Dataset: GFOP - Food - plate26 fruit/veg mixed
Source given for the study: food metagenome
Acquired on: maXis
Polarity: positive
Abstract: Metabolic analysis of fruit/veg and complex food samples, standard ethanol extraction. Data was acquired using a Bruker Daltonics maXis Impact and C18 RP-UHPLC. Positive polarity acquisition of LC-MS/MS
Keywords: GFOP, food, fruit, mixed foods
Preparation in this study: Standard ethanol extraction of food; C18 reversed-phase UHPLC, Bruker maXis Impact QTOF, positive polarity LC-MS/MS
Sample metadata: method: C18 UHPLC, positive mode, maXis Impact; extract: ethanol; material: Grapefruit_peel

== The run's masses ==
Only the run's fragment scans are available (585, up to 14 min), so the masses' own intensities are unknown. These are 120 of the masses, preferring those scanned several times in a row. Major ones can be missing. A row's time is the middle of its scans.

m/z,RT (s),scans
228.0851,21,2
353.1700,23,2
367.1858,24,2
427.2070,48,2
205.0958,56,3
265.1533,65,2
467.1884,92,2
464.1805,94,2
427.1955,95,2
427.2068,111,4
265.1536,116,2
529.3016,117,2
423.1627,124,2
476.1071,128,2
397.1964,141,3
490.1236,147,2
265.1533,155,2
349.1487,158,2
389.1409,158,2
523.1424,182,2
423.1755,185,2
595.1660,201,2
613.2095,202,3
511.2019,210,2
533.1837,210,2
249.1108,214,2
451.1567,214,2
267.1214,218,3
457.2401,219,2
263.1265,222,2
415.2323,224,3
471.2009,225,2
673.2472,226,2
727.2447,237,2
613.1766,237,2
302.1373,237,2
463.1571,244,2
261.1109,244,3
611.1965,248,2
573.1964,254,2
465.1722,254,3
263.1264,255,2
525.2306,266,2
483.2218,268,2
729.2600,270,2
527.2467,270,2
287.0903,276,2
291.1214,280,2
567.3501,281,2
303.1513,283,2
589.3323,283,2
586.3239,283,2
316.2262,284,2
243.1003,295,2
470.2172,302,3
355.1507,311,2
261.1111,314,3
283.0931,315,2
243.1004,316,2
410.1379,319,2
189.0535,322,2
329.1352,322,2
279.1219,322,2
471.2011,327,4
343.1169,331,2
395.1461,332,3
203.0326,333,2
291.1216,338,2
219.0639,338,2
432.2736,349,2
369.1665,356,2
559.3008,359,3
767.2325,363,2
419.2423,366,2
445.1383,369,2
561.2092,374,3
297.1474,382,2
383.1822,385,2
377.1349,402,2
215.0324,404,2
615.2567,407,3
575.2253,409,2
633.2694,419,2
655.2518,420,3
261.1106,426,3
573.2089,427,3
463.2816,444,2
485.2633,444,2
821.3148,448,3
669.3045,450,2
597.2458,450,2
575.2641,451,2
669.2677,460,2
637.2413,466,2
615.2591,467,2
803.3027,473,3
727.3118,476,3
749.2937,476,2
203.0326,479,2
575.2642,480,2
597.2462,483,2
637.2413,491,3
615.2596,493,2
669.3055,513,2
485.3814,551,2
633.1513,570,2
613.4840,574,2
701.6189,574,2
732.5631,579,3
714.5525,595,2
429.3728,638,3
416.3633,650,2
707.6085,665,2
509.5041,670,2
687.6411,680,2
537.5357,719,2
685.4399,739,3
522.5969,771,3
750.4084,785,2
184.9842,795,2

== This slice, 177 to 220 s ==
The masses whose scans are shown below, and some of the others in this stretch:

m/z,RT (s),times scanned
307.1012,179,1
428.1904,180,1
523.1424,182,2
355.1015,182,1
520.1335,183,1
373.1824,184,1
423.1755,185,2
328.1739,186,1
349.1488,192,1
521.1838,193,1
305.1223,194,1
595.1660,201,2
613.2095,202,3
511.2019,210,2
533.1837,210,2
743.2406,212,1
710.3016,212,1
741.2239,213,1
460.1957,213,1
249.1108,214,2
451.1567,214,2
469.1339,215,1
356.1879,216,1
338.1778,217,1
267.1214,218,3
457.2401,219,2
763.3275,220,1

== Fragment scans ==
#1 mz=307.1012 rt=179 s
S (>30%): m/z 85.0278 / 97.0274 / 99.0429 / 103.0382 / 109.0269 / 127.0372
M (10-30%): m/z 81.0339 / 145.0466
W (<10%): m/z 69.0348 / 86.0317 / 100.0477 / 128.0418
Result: Composition C12H19O9+; not identified further. Confidence 1.00.
Peaks: 127.0372 C6H7O3+ (loss of C6H12O6); 109.0269 C6H5O2+ (loss of C6H14O7); 103.0382 C4H7O3+; 99.0429 C5H7O2+; 97.0274 C5H5O2+; 85.0278 C4H5O2+; 81.0339 C5H5O+

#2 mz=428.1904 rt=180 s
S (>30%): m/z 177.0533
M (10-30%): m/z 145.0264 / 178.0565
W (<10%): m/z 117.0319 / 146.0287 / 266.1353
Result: Composition C20H30NO9+; not identified further. Confidence 0.94.
Peaks: 177.0533 C10H9O3+; 145.0264 C9H5O2+

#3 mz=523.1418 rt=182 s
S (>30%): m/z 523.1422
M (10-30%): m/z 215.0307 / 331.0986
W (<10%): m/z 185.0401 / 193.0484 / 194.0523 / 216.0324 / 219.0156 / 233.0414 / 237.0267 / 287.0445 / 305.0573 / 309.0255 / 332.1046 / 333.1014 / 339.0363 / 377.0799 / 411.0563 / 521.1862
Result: C22H28O13, [M+Na]+: 6-methoxy-7-[3,4,5-trihydroxy-6-[(3,4,5-trihydroxy-6-methyloxan-2-yl)oxymethyl]oxan-2-yl]oxychromen-2-one or an isomer (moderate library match). COc1cc2ccc(=O)oc2cc1OC1OC(COC2OC(C)C(O)C(O)C2O)C(O)C(O)C1O.
Peaks: 523.1422 C22H28NaO13+ precursor; 377.0799 C16H18NaO9+ (loss of C6H10O4); 185.0401 C6H10NaO5+

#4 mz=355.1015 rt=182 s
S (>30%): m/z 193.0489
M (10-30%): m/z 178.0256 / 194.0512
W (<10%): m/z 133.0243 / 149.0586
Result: [M+H]+ of C16H18O9; a weak lead is Scopolin, COc1cc2ccc(=O)oc2cc1OC1OC(CO)C(O)C(O)C1O or something close to it. Confidence 0.63. Class: Coumarins and derivatives.
Peaks: 193.0489 C10H9O4+ (loss of C6H10O5)

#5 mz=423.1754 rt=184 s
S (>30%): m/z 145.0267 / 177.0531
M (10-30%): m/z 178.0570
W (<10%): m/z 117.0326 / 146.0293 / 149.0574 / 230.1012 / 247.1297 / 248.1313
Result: Ion C20H27N2O8+, likely [M+H]+ of C20H26N2O8; structure open. Confidence 0.90.
Candidates for C20H26N2O8 [M+H]+, with the chance of each: COc1cc(C=CC(=O)NC(CCC(=O)NC(C(=O)O)C(C)C)C(=O)O)ccc1O (in silico): 0.14; none of these: 0.86
Peaks: 247.1297 C15H19O3+ (loss of C5H8N2O5); 230.1012 C10H16NO5+ (loss of C10H11NO3); 177.0531 C10H9O3+; 149.0574 C9H9O2+; 145.0267 C9H5O2+; 117.0326 C8H5O+

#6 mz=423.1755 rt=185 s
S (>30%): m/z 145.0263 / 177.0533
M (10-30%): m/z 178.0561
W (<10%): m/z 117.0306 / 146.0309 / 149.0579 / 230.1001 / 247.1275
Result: Ion C20H27N2O8+, likely [M+H]+ of C20H26N2O8; structure open. Confidence 0.90.
Candidates for C20H26N2O8 [M+H]+, with the chance of each: COc1cc(C=CC(=O)NC(CCC(=O)NC(C(=O)O)C(C)C)C(=O)O)ccc1O (in silico): 0.14; none of these: 0.86
Peaks: 247.1275 C10H19N2O5+ (loss of C10H8O3); 230.1001 C10H16NO5+ (loss of C10H11NO3); 177.0533 C10H9O3+; 145.0263 C9H5O2+

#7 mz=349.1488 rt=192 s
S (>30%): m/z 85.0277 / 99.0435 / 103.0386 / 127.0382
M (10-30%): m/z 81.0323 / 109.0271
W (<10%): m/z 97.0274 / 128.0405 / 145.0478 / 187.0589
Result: Composition C15H25O9+; not identified further. Confidence 1.00.
Peaks: 187.0589 C8H11O5+ (loss of C7H14O4); 145.0478 C6H9O4+; 127.0382 C6H7O3+; 109.0271 C6H5O2+; 103.0386 C4H7O3+; 99.0435 C5H7O2+; 97.0274 C5H5O2+; 85.0277 C4H5O2+; 81.0323 C5H5O+

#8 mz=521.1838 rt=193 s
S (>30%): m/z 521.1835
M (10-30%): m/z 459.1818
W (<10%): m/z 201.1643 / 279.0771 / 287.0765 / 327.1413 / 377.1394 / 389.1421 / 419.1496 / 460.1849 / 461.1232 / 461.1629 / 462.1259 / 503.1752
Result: Ion C20H34NaO14+, likely [M+Na]+ of C20H34O14; structure open. Confidence 0.98. Class: Saccharolipids.
Candidates for C20H34O14 [M+Na]+, with the chance of each: CC(C)OC1OC(COC(=O)CC(C)(O)CC(=O)O)C(O)C(OC2OCC(O)C(O)C2O)C1O (in silico): 0.05; CC(C)OC1OC(COC(=O)CC(C)(O)CC(=O)O)C(O)C(O)C1OC1OCC(O)(CO)C1O (in silico): 0.05; none of these: 0.90
Peaks: 521.1835 C20H34NaO14+ precursor; 461.1232 C17H26NaO13+ (loss of C3H8O); 459.1818 C19H32NaO11+ (loss of CH2O3)

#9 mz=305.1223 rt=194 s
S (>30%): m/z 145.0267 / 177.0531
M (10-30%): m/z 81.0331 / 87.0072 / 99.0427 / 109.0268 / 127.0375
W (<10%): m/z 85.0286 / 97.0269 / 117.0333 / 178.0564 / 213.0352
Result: Composition C13H21O8+; not identified further. A better scan would help confirm this. Confidence 0.92.
Peaks: 177.0531 C10H9O3+; 145.0267 C9H5O2+; 127.0375 C6H7O3+ (loss of C7H14O5); 117.0333 C8H5O+; 109.0268 C6H5O2+ (loss of C7H16O6); 99.0427 C5H7O2+; 97.0269 C5H5O2+; 87.0072 C3H3O3+; 85.0286 C4H5O2+; 81.0331 C5H5O+

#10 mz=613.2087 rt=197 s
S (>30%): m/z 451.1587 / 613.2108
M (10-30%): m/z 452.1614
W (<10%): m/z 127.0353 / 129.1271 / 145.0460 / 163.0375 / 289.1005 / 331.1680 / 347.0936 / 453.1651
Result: Ranked ion formulas (unconfirmed): C26H38NaO15+ 0.41.

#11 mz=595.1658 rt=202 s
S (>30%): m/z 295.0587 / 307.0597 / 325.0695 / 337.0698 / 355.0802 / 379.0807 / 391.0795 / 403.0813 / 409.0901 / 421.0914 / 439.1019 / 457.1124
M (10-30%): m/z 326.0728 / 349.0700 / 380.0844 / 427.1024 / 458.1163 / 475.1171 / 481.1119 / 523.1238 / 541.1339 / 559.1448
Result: Putatively Vicenin 2 (C27H30O15, [M+H]+): O=c1cc(-c2ccc(O)cc2)oc2c(C3OC(CO)C(O)C(O)C3O)c(O)c(C3OC(CO)C(O)C(O)C3O)c(O)c12 Ambiguous: 5,7-dihydroxy-3-(4-hydroxyphenyl)-6,8-bis[3,4,5-trihydroxy-6-(hydroxymethyl)oxan-2-yl]chromen-4-one (O=c1c(-c2ccc(O)cc2)coc2c(C3OC(CO)C(O)C(O)C3O)c(O)c(C3OC(CO)C(O)C(O)C3O)c(O)c12) fits too.
Peaks: 559.1448 C27H27O13+ (loss of 2 H2O); 541.1339 C27H25O12+ (loss of 3 H2O); 523.1238 C27H23O11+; 475.1171 C23H23O11+ (loss of C4H8O4); 439.1019 C16H23O14+ (loss of C11H8O); 421.0914 C16H21O13+ (loss of C11H10O2); 403.0813 C16H19O12+ (loss of C11H12O3); 379.0807 C14H19O12+; 355.0802 C19H15O7+; 337.0698 C19H13O6+; 325.0695 C18H13O6+; 307.0597 C18H11O5+; 295.0587 C17H11O5+

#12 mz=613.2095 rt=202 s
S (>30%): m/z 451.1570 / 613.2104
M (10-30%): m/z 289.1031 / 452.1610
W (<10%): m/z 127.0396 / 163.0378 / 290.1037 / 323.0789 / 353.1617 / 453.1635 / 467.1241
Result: Neutral losses: C6H10O5 to 451.1570, C12H20O10 to 289.1031.

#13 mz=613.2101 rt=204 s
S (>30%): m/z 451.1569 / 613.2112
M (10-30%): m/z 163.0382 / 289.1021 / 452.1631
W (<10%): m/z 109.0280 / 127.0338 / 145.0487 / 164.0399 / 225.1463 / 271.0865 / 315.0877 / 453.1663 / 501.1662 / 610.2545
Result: Neutral losses: C6H10O5 to 451.1569, C12H20O10 to 289.1021.

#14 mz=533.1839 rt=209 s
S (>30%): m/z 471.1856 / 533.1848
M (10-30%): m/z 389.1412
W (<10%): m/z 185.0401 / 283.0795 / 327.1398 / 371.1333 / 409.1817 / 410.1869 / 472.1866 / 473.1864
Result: Ion C21H34NaO14+, likely [M+Na]+ of C21H34O14; structure open.

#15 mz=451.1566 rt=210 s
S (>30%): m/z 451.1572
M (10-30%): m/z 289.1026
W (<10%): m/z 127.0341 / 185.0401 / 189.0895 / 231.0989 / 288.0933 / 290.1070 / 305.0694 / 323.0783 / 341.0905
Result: Ion C20H28NaO10+, likely [M+Na]+ of C20H28O10; structure open. Confidence 0.87.
Peaks: 451.1572 C20H28NaO10+ precursor; 289.1026 C14H18NaO5+ (loss of C6H10O5); 189.0895 C12H13O2+; 185.0401 C6H10NaO5+; 127.0341 C4H8NaO3+

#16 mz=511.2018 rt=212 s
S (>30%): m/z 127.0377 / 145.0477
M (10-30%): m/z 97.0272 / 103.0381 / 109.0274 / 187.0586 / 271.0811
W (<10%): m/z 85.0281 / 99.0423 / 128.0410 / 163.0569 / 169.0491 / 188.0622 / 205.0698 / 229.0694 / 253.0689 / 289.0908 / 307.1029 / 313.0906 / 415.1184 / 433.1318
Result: Appears at about the same time as scan 14, and the two masses fit one molecule, C21H34O14, as [M+Na]+ there and [M+H]+ here. The ion is then C21H35O14+.
Peaks: 289.0908 C12H17O8+; 271.0811 C12H15O7+; 253.0689 C12H13O6+; 229.0694 C10H13O6+; 205.0698 C8H13O6+; 187.0586 C8H11O5+; 145.0477 C6H9O4+; 127.0377 C6H7O3+; 109.0274 C6H5O2+; 103.0381 C4H7O3+; 99.0423 C5H7O2+; 97.0272 C5H5O2+; 85.0281 C4H5O2+

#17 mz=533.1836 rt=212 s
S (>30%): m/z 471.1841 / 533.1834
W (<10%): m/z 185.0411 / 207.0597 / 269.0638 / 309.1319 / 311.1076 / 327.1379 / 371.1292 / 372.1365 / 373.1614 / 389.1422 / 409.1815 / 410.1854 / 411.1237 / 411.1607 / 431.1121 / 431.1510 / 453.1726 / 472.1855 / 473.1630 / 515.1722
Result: Ion C21H34NaO14+, likely [M+Na]+ of C21H34O14; structure open. Confidence 0.98.
Peaks: 533.1834 C21H34NaO14+ precursor; 515.1722 C21H32NaO13+ (loss of H2O); 471.1841 C20H32NaO11+ (loss of CH2O3); 453.1726 C20H30NaO10+ (loss of CH4O4); 409.1815 C19H30NaO8+ (loss of C2H4O6); 371.1292 C15H24NaO9+ (loss of C6H10O5); 309.1319 C16H21O6+; 269.0638 C12H13O7+; 207.0597 C9H12NaO4+

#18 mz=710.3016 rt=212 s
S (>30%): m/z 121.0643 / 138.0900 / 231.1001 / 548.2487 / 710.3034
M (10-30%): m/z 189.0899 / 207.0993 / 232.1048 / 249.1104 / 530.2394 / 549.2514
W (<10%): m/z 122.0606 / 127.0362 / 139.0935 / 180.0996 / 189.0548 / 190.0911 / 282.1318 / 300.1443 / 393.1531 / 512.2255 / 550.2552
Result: Neutral losses: C6H10O5 to 548.2487, C6H12O6 to 530.2394.

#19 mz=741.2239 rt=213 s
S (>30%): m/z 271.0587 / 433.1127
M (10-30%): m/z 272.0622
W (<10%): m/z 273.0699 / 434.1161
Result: Composition C33H41O19+; not identified further. Confidence 1.00. Class: Flavonoids.
Candidates, with the chance of each: Pelargonidin 3-robinobioside-5-glucoside, CC1OC(OCC2OC(Oc3cc4c(OC5OC(CO)C(O)C(O)C5O)cc(O)cc4[o+]c3-c3ccc(O)cc3)C(O)C(O)C2O)C(O)C(O)C1O as [M]+: 0.15; CC1OC(OC2C(Oc3cc(O)c4c(=O)cc(-c5ccc(OC6OC(CO)C(O)C(O)C6O)cc5)oc4c3)OC(CO)C(O)C2O)C(O)C(O)C1O as [M+H]+: 0.06; CC1OC(OCC2OC(Oc3cc4c(O)cc(OC5OC(CO)C(O)C(O)C5O)cc4[o+]c3-c3ccc(O)cc3)C(O)C(O)C2O)C(O)C(O)C1O as [M]+: 0.03; none of these: 0.76
Peaks: 271.0587 C15H11O5+

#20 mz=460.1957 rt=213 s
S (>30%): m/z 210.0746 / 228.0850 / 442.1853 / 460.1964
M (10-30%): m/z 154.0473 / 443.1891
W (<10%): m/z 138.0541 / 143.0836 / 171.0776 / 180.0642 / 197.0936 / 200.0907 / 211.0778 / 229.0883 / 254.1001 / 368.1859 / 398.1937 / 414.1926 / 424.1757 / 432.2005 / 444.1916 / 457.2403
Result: Ion formula probably C24H30NO8+. Confidence 0.69.
Peaks: 460.1964 C24H30NO8+ precursor; 442.1853 C24H28NO7+ (loss of H2O); 424.1757 C24H26NO6+ (loss of 2 H2O); 398.1937 C23H28NO5+ (loss of CH2O3); 254.1001 C12H16NO5+; 228.0850 C10H14NO5+; 210.0746 C10H12NO4+; 200.0907 C9H14NO4+; 171.0776 C12H11O+; 154.0473 C7H8NO3+; 138.0541 C7H8NO2+

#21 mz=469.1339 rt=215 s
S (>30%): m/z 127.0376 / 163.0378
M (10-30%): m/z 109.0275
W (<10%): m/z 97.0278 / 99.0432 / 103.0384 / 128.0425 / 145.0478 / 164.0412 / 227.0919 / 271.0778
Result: Composition C21H25O12+; not identified further. Confidence 0.98.
Peaks: 163.0378 C9H7O3+; 145.0478 C6H9O4+; 127.0376 C6H7O3+; 109.0275 C6H5O2+; 103.0384 C4H7O3+; 99.0432 C5H7O2+; 97.0278 C5H5O2+

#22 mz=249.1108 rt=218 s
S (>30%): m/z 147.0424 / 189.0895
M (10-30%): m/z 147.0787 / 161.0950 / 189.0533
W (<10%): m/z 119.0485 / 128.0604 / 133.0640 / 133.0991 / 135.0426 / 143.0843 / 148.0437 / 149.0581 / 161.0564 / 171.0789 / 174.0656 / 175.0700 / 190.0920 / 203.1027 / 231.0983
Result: Composition C14H17O4+; not identified further. Confidence 1.00.
Peaks: 189.0895 C12H13O2+ (loss of C2H4O2); 189.0533 C11H9O3+ (loss of C3H8O); 171.0789 C12H11O+ (loss of C2H6O3); 161.0950 C11H13O+ (loss of C3H4O3); 147.0787 C10H11O+ (loss of C4H6O3); 147.0424 C9H7O2+ (loss of C5H10O2); 135.0426 C8H7O2+ (loss of C6H10O2); 133.0640 C9H9O+ (loss of C5H8O3); 119.0485 C8H7O+ (loss of C6H10O3)

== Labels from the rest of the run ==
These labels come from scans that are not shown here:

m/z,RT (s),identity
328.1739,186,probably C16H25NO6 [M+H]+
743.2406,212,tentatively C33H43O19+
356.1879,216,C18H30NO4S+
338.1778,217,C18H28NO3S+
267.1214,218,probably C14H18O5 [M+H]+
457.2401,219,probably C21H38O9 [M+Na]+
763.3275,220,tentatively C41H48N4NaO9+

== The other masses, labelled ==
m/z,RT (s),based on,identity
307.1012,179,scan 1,C12H19O9+
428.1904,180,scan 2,C20H30NO9+
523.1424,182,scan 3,"tentatively 6-methoxy-7-[3,4,5-trihydroxy-6-[(3,4,5-trihydroxy-6-methyloxan-2-yl)oxymethyl]oxan-2-yl]oxychromen-2-one or an isomer, C22H28O13 [M+Na]+"
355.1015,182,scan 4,"tentatively Scopolin or an isomer, C16H18O9 [M+H]+"
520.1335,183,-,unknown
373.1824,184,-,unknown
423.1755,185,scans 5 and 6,probably C20H26N2O8 [M+H]+
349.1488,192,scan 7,C15H25O9+
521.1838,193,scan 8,probably C20H34O14 [M+Na]+
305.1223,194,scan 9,probably C13H21O8+
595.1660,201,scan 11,"putatively Vicenin 2 or an isomer, C27H30O15 [M+H]+"
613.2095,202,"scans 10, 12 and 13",unknown
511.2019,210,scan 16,probably C21H34O14 [M+H]+
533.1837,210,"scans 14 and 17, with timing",probably [M+Na]+ of the molecule that gives 511.2019 (C21H34O14)
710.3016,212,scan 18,unknown
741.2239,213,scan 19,C33H41O19+
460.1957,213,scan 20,tentatively C24H30NO8+
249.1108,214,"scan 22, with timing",probably [M+H-H2O]+ of the molecule that gives 267.1214 (C14H18O5)
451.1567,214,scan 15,probably C20H28O10 [M+Na]+
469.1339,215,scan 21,C21H25O12+

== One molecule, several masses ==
- At 210 s, 2 masses probably come from one molecule, C21H34O14: 511.2019 [M+H]+ and 533.1837 [M+Na]+.
- At 218 s, 2 masses probably come from one molecule, C14H18O5: 267.1214 [M+H]+ and 249.1108 [M+H-H2O]+.